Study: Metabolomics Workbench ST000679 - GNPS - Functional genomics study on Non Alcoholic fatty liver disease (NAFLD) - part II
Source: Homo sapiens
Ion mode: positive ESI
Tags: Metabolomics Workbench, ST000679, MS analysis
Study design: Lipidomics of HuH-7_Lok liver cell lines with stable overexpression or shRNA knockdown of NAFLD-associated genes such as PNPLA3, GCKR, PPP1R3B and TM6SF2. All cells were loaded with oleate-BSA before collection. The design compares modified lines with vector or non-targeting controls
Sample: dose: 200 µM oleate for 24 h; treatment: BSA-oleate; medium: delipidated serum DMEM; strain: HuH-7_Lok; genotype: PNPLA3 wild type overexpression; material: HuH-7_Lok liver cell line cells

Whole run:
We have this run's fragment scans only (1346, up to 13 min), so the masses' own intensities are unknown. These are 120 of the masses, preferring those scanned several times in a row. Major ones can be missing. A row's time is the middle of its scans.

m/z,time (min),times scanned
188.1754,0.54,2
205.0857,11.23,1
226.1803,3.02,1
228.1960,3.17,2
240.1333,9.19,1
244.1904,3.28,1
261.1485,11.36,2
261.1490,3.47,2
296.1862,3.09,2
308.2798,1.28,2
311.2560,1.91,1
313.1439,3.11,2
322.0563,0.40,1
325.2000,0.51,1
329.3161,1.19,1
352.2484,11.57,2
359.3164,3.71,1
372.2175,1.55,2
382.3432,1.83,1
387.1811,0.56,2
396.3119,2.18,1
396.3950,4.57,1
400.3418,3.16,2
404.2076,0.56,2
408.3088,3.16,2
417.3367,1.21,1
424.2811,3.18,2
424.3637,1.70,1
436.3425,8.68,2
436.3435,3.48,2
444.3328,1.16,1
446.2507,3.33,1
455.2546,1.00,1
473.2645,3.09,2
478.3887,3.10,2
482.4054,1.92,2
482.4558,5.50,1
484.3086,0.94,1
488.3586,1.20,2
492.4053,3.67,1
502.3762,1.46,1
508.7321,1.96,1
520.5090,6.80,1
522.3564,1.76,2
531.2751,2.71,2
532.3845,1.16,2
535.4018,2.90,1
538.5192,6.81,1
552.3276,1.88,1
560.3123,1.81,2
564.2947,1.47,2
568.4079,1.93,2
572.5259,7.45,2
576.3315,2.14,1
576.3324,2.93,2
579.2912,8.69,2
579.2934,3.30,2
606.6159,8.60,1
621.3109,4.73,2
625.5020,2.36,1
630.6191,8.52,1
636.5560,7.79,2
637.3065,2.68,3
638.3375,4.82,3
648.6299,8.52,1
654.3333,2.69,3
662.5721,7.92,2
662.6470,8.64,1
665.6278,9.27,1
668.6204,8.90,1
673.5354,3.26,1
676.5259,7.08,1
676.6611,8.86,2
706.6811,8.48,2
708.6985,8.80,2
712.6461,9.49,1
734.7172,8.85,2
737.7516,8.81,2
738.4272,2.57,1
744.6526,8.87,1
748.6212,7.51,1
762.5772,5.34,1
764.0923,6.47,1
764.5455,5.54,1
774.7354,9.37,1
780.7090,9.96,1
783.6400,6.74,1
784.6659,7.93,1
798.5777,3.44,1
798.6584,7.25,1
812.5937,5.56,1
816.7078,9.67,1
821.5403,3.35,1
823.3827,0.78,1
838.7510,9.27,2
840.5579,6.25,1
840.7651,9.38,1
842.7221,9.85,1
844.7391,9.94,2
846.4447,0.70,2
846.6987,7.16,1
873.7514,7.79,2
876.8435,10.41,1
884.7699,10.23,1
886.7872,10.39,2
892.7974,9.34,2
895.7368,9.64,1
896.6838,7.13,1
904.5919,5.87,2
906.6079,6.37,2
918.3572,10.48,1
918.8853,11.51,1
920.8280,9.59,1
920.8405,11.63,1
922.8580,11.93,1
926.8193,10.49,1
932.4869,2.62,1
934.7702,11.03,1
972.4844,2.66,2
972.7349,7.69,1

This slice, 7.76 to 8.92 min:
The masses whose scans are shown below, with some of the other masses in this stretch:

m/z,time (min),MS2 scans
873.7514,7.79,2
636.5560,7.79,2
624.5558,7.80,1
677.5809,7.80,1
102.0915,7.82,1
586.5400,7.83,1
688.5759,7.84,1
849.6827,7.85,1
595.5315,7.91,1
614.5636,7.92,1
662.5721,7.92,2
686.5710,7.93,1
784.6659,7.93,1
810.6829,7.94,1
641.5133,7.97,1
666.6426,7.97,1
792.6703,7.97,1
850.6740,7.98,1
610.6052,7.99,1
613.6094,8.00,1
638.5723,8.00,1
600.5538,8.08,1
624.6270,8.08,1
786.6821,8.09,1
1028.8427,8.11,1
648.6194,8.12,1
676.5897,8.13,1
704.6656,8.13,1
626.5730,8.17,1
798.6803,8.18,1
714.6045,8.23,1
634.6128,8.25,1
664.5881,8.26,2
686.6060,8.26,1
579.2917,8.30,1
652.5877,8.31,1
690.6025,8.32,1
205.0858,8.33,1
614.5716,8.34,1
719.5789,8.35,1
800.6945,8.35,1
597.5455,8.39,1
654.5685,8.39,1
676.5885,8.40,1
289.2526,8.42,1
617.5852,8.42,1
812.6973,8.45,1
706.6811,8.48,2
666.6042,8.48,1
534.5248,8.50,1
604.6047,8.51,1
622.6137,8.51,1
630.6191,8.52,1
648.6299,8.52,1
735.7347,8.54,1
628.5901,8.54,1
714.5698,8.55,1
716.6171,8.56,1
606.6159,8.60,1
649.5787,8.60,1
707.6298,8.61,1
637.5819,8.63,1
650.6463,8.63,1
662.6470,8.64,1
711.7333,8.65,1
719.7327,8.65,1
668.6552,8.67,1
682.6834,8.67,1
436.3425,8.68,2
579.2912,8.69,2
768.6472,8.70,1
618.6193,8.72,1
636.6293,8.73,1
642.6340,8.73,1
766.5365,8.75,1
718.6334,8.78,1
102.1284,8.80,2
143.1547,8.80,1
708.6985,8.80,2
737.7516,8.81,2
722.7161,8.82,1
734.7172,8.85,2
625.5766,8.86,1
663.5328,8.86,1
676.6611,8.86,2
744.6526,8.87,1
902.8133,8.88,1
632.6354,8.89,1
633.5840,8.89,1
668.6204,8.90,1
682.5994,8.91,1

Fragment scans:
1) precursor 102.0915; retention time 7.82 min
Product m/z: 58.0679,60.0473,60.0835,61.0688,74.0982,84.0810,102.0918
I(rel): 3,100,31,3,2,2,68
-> Ion formula probably C5H12NO+.

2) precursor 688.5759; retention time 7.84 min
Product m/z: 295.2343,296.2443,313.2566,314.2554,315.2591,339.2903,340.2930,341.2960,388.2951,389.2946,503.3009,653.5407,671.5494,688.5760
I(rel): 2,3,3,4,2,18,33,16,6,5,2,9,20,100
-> Precursor loses NH3 to 671.5494, H2O + NH3 to 653.5407.

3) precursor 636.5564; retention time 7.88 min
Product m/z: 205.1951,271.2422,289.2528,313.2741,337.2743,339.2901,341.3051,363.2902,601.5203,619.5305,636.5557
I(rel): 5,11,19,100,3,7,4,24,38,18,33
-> DG 16:0_20:3, C39H70O5, [M+NH4]+; diacylglycerol by its class-specific fragments. Double-bond positions are not determined.

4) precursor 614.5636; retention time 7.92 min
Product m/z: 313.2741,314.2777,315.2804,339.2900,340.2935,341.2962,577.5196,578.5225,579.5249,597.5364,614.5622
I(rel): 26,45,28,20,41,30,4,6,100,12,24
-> Precursor loses NH3 to 597.5364, H2O + NH3 to 579.5249. Ion formula probably C37H74NO5+. What was isolated is the M+2 isotope of that ion.

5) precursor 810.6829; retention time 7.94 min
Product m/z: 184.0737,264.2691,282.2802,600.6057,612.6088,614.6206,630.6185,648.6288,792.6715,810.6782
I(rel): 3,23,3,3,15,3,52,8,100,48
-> Precursor loses H2O to 792.6715, C6H12O6 to 630.6185. Tentatively the lipid HexCer 42:2;O2 (C48H91NO8, [M+H]+). Confidence 0.55.

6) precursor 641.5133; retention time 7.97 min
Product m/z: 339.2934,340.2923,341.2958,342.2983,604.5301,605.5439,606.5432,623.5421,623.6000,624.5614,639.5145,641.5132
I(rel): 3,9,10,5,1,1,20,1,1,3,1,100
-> Ion formula probably C39H70NaO5+. This ion alone may not settle the call.

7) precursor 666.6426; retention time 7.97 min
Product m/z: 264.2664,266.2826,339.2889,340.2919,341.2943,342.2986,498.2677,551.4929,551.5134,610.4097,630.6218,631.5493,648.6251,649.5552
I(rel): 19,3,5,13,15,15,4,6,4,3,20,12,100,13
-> Precursor loses 2 H2O to 630.6218. Formula candidates: C42H84NO4+ 0.58. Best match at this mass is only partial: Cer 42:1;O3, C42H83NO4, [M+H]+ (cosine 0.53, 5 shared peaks).

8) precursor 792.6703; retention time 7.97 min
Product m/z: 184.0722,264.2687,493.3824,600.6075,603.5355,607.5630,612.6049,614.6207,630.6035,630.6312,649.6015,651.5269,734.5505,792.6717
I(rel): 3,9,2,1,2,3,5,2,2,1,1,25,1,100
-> Appears at about the same time as scan 5, and together they fit one molecule, C48H91NO8, as [M+H]+ there and [M+H-H2O]+ here. So this ion is probably C48H90NO7+.

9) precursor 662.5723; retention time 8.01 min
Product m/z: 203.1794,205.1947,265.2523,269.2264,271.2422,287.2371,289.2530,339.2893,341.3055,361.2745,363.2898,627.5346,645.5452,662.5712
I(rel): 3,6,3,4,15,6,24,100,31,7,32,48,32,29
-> Lipid: DG 18:1_20:3 (C41H72O5, [M+NH4]+).

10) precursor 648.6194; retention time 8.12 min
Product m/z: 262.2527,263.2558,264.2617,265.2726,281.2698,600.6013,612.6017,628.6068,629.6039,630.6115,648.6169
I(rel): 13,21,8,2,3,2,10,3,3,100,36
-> Ion formula probably C42H80NO3+. What was isolated is the M+2 isotope of that ion.

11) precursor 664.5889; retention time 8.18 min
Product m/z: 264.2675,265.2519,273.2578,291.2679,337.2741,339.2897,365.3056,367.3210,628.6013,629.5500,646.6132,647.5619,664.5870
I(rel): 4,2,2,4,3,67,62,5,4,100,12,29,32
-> diacylglycerol; DG 18:1_20:2; C41H74O5; [M+NH4]+.

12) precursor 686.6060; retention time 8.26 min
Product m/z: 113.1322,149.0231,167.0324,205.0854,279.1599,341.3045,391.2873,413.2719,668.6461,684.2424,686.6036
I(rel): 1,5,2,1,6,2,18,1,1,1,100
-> Formula candidates: C44H80NO4+ 0.17.

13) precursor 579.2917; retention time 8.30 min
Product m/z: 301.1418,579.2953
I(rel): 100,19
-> Ion formula probably C32H44NaO8+. A better scan would help confirm this. Confidence 0.79.

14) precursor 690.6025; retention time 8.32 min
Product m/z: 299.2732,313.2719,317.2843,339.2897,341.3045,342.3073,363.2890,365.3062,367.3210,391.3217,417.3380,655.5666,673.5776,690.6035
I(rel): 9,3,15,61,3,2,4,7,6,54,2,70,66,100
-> The fragments point to diacylglycerol: DG 18:1_22:3, C43H76O5, [M+NH4]+.

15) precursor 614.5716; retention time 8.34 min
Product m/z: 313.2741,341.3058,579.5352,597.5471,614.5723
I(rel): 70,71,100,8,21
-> diacylglycerol; DG 16:0_18:0; C37H72O5; [M+NH4]+.

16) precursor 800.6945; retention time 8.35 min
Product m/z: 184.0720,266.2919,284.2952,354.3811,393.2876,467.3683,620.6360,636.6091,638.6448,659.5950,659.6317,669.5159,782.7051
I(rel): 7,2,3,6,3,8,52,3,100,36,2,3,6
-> Tentatively the lipid HexCer 41:0;O2 (C47H93NO8, [M+H]+). Confidence 0.65.

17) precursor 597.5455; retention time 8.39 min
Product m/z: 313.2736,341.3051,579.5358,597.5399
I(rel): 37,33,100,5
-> Comes out with scan 15, and together they fit one molecule, C37H72O5, as [M+NH4]+ there and [M+H]+ here. The ion is then C37H73O5+.

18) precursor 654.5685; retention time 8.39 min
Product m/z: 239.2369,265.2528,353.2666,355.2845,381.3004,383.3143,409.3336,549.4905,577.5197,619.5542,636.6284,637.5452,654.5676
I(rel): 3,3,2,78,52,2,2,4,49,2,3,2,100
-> C39H76NO6+; most likely C39H72O6 as [M+NH4]+. No structure assigned. Confidence 0.98. Class: Glycerolipids.

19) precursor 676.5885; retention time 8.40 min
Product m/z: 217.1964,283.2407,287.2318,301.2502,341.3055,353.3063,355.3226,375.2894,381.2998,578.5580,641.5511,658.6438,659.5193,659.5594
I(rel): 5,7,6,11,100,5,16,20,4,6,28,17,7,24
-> Fragments are those of a diacylglycerol. Mass fits DG 18:0_21:4, C42H74O5, as [M+NH4]+.

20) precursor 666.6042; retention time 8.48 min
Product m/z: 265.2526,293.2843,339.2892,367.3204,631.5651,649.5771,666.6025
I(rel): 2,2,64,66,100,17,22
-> [M+NH4]+ of DG 18:1_20:1, C41H76O5 (rule-based lipid annotation).

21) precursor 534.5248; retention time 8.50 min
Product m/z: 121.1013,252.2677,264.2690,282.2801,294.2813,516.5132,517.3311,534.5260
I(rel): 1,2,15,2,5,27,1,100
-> Cer 18:1;O2/17:0, C35H69NO3, [M+H-H2O]+; ceramide by its class-specific fragments.

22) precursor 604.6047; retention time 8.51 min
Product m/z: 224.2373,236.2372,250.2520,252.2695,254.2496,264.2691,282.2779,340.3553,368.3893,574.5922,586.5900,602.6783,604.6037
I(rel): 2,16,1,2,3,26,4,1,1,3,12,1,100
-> Composition C40H78NO2+; not identified further. Confidence 0.99. Class: Sphingolipids.

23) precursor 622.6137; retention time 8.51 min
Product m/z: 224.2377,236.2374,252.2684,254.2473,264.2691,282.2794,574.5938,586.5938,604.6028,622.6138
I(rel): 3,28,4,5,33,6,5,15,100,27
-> Level 3: Cer 40:1;O2 | C40H79NO3 | [M+H]+.

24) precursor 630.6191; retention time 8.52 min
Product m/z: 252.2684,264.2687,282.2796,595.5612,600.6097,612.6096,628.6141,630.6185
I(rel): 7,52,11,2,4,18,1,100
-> Composition C42H80NO2+; not identified further. Confidence 1.00. Class: Sphingolipids.

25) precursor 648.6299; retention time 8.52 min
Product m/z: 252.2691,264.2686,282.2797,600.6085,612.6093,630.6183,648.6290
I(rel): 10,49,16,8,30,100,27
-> Fragments are those of a ceramide. Mass fits Cer 18:1;O2/24:1, C42H81NO3, as [M+H]+.

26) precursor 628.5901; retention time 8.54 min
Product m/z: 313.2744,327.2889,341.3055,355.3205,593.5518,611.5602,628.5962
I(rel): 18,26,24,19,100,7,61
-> diacylglycerol; DG 35:0; C38H74O5; [M+NH4]+. Sum composition; the individual chains are not resolved.

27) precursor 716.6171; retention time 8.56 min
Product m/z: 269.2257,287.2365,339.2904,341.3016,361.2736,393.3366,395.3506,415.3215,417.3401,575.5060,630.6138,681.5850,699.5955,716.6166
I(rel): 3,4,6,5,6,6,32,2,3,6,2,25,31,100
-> Lipid: DG 20:4_22:1 (C45H78O5, [M+NH4]+).

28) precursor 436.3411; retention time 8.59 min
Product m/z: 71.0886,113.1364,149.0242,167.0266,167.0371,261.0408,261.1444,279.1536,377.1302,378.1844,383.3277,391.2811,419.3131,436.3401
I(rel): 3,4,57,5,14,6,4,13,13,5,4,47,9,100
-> Precursor loses NH3 to 419.3131, C2H7N to 391.2811.

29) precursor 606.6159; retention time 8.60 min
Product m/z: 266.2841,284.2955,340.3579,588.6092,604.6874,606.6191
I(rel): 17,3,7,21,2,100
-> Composition C40H80NO2+; not identified further. Confidence 1.00. Class: Sphingolipids.

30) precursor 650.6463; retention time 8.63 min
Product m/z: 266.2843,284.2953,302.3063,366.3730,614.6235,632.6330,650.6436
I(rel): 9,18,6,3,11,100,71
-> Composition C42H84NO3+; not identified further. Confidence 1.00. Class: Sphingolipids.

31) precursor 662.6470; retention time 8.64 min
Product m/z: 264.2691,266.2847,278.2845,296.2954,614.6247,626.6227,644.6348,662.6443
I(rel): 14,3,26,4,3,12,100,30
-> Composition C43H84NO3+; not identified further. Confidence 1.00. Class: Sphingolipids.

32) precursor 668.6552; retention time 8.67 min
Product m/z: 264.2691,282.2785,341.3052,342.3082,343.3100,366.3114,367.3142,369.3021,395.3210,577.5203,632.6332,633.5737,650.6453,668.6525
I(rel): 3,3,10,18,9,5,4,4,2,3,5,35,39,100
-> C42H86NO4+; most likely C42H85NO4 as [M+H]+. No structure assigned. Confidence 0.92. Class: Sphingolipids.

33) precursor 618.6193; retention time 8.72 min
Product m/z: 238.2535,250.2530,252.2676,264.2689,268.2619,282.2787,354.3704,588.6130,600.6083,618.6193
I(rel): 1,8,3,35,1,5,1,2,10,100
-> Composition C41H80NO2+; not identified further. Confidence 1.00. Class: Sphingolipids.

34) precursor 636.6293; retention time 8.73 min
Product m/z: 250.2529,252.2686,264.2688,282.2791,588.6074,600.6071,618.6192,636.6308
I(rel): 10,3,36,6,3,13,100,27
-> ceramide; Cer 18:1;O2/23:0; C41H81NO3; [M+H]+.

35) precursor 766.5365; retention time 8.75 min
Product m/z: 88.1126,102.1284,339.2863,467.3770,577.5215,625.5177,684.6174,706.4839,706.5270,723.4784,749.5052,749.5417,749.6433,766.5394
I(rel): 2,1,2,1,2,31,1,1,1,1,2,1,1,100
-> [M+H]+ of PE 38:5, C43H76NO8P (rule-based lipid annotation). Sum composition; the individual chains are not resolved.

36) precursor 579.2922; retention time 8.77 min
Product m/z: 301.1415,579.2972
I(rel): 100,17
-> Ion formula probably C32H44NaO8+. A better scan would help confirm this. Confidence 0.80.

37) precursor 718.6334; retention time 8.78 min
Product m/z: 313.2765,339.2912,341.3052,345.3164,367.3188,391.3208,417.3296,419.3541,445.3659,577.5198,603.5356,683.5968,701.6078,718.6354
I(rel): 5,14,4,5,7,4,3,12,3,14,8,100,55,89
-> Ion formula probably C45H84NO5+.

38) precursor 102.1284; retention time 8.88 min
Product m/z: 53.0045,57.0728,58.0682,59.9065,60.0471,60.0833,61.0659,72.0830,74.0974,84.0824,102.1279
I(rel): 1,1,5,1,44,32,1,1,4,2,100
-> Ion formula probably C6H16N+.

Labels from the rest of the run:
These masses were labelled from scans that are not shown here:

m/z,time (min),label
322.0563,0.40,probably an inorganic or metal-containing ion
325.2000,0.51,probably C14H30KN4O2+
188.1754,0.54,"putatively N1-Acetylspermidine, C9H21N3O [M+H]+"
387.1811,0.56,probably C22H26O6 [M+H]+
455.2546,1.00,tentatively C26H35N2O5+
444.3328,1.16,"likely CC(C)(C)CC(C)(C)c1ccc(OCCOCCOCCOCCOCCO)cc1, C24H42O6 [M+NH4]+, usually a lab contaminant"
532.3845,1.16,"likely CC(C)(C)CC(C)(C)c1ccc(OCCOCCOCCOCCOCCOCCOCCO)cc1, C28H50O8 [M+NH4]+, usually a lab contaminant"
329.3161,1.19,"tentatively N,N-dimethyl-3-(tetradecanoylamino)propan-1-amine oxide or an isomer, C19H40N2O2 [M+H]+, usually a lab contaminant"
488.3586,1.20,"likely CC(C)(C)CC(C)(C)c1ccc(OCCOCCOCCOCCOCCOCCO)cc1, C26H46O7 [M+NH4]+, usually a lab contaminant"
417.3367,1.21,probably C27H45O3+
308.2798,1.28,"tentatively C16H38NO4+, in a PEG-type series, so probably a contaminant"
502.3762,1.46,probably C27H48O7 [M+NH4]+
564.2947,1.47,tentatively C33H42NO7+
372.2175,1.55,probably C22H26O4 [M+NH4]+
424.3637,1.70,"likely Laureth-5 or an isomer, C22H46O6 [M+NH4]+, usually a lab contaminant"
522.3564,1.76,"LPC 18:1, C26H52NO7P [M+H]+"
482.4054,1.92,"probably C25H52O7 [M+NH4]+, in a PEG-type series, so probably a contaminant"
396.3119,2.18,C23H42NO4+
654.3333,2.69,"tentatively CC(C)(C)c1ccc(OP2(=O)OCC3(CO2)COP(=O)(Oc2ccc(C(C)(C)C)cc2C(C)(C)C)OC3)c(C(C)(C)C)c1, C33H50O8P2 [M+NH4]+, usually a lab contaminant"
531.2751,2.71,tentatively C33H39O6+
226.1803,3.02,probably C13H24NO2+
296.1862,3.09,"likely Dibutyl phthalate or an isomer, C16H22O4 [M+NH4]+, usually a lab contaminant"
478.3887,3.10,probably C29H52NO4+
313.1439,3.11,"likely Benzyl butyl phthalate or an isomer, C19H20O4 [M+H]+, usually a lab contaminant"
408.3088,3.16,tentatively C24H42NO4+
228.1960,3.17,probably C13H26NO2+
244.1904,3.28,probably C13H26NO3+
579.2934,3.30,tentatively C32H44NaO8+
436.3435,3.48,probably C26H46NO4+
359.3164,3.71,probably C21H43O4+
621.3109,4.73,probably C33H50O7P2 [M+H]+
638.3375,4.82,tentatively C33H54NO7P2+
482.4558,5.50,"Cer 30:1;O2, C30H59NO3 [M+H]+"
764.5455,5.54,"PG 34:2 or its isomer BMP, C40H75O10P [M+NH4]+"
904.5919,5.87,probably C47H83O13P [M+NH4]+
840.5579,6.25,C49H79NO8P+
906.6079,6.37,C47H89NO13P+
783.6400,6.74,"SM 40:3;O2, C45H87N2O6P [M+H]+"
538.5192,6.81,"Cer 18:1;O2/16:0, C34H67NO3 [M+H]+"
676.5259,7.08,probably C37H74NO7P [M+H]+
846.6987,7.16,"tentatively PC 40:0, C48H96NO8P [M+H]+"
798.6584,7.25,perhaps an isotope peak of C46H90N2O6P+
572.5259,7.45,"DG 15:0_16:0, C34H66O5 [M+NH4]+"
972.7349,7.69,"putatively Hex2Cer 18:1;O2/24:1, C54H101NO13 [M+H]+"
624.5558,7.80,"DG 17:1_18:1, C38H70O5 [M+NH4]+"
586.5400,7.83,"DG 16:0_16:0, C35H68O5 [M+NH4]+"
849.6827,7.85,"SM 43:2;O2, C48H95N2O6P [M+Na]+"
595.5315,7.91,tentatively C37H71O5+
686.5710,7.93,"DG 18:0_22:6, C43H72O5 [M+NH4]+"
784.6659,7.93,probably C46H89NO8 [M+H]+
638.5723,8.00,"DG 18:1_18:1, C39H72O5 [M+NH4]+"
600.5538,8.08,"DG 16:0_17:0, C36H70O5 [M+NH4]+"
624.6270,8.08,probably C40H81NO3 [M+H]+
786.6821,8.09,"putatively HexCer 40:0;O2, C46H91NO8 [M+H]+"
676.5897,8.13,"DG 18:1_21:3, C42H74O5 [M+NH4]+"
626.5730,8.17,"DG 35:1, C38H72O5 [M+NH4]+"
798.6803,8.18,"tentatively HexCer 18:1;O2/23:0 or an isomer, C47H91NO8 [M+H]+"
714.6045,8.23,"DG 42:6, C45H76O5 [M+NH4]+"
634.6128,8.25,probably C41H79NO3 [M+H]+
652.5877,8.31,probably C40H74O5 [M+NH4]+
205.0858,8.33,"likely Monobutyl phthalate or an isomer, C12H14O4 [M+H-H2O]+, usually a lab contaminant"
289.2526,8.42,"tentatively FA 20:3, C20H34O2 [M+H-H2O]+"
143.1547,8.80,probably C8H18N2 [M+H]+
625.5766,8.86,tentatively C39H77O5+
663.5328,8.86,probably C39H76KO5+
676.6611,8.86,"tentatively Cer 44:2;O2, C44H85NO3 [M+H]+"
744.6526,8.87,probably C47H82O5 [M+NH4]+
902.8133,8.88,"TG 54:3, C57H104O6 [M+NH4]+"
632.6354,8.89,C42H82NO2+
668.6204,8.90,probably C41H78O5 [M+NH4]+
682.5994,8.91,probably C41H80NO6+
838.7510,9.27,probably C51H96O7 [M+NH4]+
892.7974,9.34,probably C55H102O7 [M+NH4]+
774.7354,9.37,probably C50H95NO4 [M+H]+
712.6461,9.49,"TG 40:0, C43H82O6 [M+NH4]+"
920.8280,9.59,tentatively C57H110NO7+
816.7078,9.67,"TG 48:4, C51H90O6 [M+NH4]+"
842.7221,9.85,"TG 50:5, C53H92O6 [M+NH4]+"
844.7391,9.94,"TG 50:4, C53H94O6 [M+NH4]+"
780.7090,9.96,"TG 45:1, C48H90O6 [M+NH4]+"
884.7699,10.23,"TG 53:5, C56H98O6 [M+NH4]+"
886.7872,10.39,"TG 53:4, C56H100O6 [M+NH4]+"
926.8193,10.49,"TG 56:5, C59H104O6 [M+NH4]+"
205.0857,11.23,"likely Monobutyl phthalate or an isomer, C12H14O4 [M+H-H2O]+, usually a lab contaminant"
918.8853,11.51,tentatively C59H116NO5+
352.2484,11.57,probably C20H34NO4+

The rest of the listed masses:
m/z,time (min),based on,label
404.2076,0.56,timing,probably [M+NH4]+ of the molecule that gives 387.1811 (C22H26O6)
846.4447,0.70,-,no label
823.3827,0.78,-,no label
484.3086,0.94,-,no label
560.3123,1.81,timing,probably [M+K]+ of the molecule that gives 522.3564 (LPC 18:1)
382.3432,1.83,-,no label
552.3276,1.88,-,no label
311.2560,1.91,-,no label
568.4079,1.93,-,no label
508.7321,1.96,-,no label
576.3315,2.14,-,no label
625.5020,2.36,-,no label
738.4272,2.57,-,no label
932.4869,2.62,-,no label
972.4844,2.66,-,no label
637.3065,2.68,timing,"probably [M+H]+ of the molecule that gives 654.3333 (C33H50O8P2), usually a lab contaminant"
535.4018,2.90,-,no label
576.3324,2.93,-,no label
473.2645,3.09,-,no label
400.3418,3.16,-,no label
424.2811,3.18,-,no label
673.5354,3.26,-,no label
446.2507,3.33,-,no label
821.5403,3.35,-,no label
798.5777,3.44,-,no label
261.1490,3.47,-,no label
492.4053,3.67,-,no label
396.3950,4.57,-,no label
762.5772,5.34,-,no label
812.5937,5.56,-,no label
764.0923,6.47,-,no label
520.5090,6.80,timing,probably [M+H-H2O]+ of the molecule that gives 538.5192 (Cer 18:1;O2/16:0)
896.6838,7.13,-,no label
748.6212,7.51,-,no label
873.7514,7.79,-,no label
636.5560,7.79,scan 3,"DG 16:0_20:3, C39H70O5 [M+NH4]+"
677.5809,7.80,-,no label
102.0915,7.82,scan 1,tentatively C5H12NO+
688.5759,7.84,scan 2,no label
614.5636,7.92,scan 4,perhaps an isotope peak of C37H74NO5+
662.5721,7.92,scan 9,"DG 18:1_20:3, C41H72O5 [M+NH4]+"
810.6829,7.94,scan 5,"tentatively HexCer 42:2;O2, C48H91NO8 [M+H]+"
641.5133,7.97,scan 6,tentatively C39H70NaO5+
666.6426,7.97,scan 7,no label
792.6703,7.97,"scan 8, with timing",probably [M+H-H2O]+ of the molecule that gives 810.6829 (tentatively HexCer 42:2;O2)
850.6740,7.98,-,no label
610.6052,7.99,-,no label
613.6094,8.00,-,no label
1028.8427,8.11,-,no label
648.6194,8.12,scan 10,perhaps an isotope peak of C42H80NO3+
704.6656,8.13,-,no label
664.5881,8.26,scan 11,"DG 18:1_20:2, C41H74O5 [M+NH4]+"
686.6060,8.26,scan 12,no label
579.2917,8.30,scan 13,tentatively C32H44NaO8+
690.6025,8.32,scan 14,"DG 18:1_22:3, C43H76O5 [M+NH4]+"
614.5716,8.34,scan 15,"DG 16:0_18:0, C37H72O5 [M+NH4]+"
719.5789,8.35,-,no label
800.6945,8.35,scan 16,"tentatively HexCer 41:0;O2, C47H93NO8 [M+H]+"
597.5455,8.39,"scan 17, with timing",probably [M+H]+ of the molecule that gives 614.5716 (DG 16:0_18:0)
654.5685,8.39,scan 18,probably C39H72O6 [M+NH4]+
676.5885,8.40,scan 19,"DG 18:0_21:4, C42H74O5 [M+NH4]+"
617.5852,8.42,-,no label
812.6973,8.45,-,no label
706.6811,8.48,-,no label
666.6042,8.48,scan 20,"DG 18:1_20:1, C41H76O5 [M+NH4]+"
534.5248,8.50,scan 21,"Cer 18:1;O2/17:0, C35H69NO3 [M+H-H2O]+"
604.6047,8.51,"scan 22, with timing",probably [M+H-H2O]+ of the molecule that gives 622.6137 (Cer 40:1;O2)
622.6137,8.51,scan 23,"Cer 40:1;O2, C40H79NO3 [M+H]+"
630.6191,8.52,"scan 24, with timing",probably [M+H-H2O]+ of the molecule that gives 648.6299 (Cer 18:1;O2/24:1)
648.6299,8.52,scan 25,"Cer 18:1;O2/24:1, C42H81NO3 [M+H]+"
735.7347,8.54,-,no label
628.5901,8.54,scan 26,"DG 35:0, C38H74O5 [M+NH4]+"
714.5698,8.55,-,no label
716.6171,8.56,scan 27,"DG 20:4_22:1, C45H78O5 [M+NH4]+"
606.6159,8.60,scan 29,C40H80NO2+
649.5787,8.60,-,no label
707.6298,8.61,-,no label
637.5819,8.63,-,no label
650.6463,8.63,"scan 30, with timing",probably [M+H-H2O]+ of the molecule that gives 668.6552 (C42H85NO4)
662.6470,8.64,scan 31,C43H84NO3+
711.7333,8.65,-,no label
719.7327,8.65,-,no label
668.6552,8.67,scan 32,probably C42H85NO4 [M+H]+
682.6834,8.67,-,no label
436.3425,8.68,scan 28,no label
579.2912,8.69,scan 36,tentatively C32H44NaO8+
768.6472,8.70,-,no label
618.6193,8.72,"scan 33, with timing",probably [M+H-H2O]+ of the molecule that gives 636.6293 (Cer 18:1;O2/23:0)
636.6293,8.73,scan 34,"Cer 18:1;O2/23:0, C41H81NO3 [M+H]+"
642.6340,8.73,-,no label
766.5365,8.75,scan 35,"PE 38:5, C43H76NO8P [M+H]+"
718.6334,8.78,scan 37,tentatively C45H84NO5+
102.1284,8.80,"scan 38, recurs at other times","tentatively C6H16N+ (perhaps background, or a peak's tail)"
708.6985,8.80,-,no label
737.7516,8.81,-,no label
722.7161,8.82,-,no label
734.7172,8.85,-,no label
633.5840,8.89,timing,probably [M+H-H2O]+ of the molecule that gives 668.6204 (C41H78O5)
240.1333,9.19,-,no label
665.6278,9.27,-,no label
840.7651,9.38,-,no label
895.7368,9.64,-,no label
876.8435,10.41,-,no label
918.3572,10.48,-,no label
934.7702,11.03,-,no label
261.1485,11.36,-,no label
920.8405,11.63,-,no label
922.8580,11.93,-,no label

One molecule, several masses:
- At 0.56 min, 2 masses probably come from one molecule, C22H26O6: 387.1811 [M+H]+ and 404.2076 [M+NH4]+.
- At 1.76 min, 2 masses probably come from one molecule, LPC 18:1 (C26H52NO7P): 522.3564 [M+H]+ and 560.3123 [M+K]+.
- At 2.69 min, 2 masses probably come from one molecule, tentatively CC(C)(C)c1ccc(OP2(=O)OCC3(CO2)COP(=O)(Oc2ccc(C(C)(C)C)cc2C(C)(C)C)OC3)c(C(C)(C)C)c1 (C33H50O8P2), usually a lab contaminant: 654.3333 [M+NH4]+ and 637.3065 [M+H]+.
- At 6.81 min, 2 masses probably come from one molecule, Cer 18:1;O2/16:0 (C34H67NO3): 538.5192 [M+H]+ and 520.5090 [M+H-H2O]+.
- At 7.94 min, 2 masses probably come from one molecule, tentatively HexCer 42:2;O2 (C48H91NO8): 810.6829 [M+H]+ and 792.6703 [M+H-H2O]+.
- At 8.34 min, 2 masses probably come from one molecule, DG 16:0_18:0 (C37H72O5): 614.5716 [M+NH4]+ and 597.5455 [M+H]+.
- At 8.51 min, 2 masses probably come from one molecule, Cer 40:1;O2 (C40H79NO3): 622.6137 [M+H]+ and 604.6047 [M+H-H2O]+.
- At 8.52 min, 2 masses probably come from one molecule, Cer 18:1;O2/24:1 (C42H81NO3): 648.6299 [M+H]+ and 630.6191 [M+H-H2O]+.
- At 8.67 min, 2 masses probably come from one molecule, C42H85NO4: 668.6552 [M+H]+ and 650.6463 [M+H-H2O]+.
- At 8.73 min, 2 masses probably come from one molecule, Cer 18:1;O2/23:0 (C41H81NO3): 636.6293 [M+H]+ and 618.6193 [M+H-H2O]+.
- At 8.90 min, 2 masses probably come from one molecule, C41H78O5: 668.6204 [M+NH4]+ and 633.5840 [M+H-H2O]+.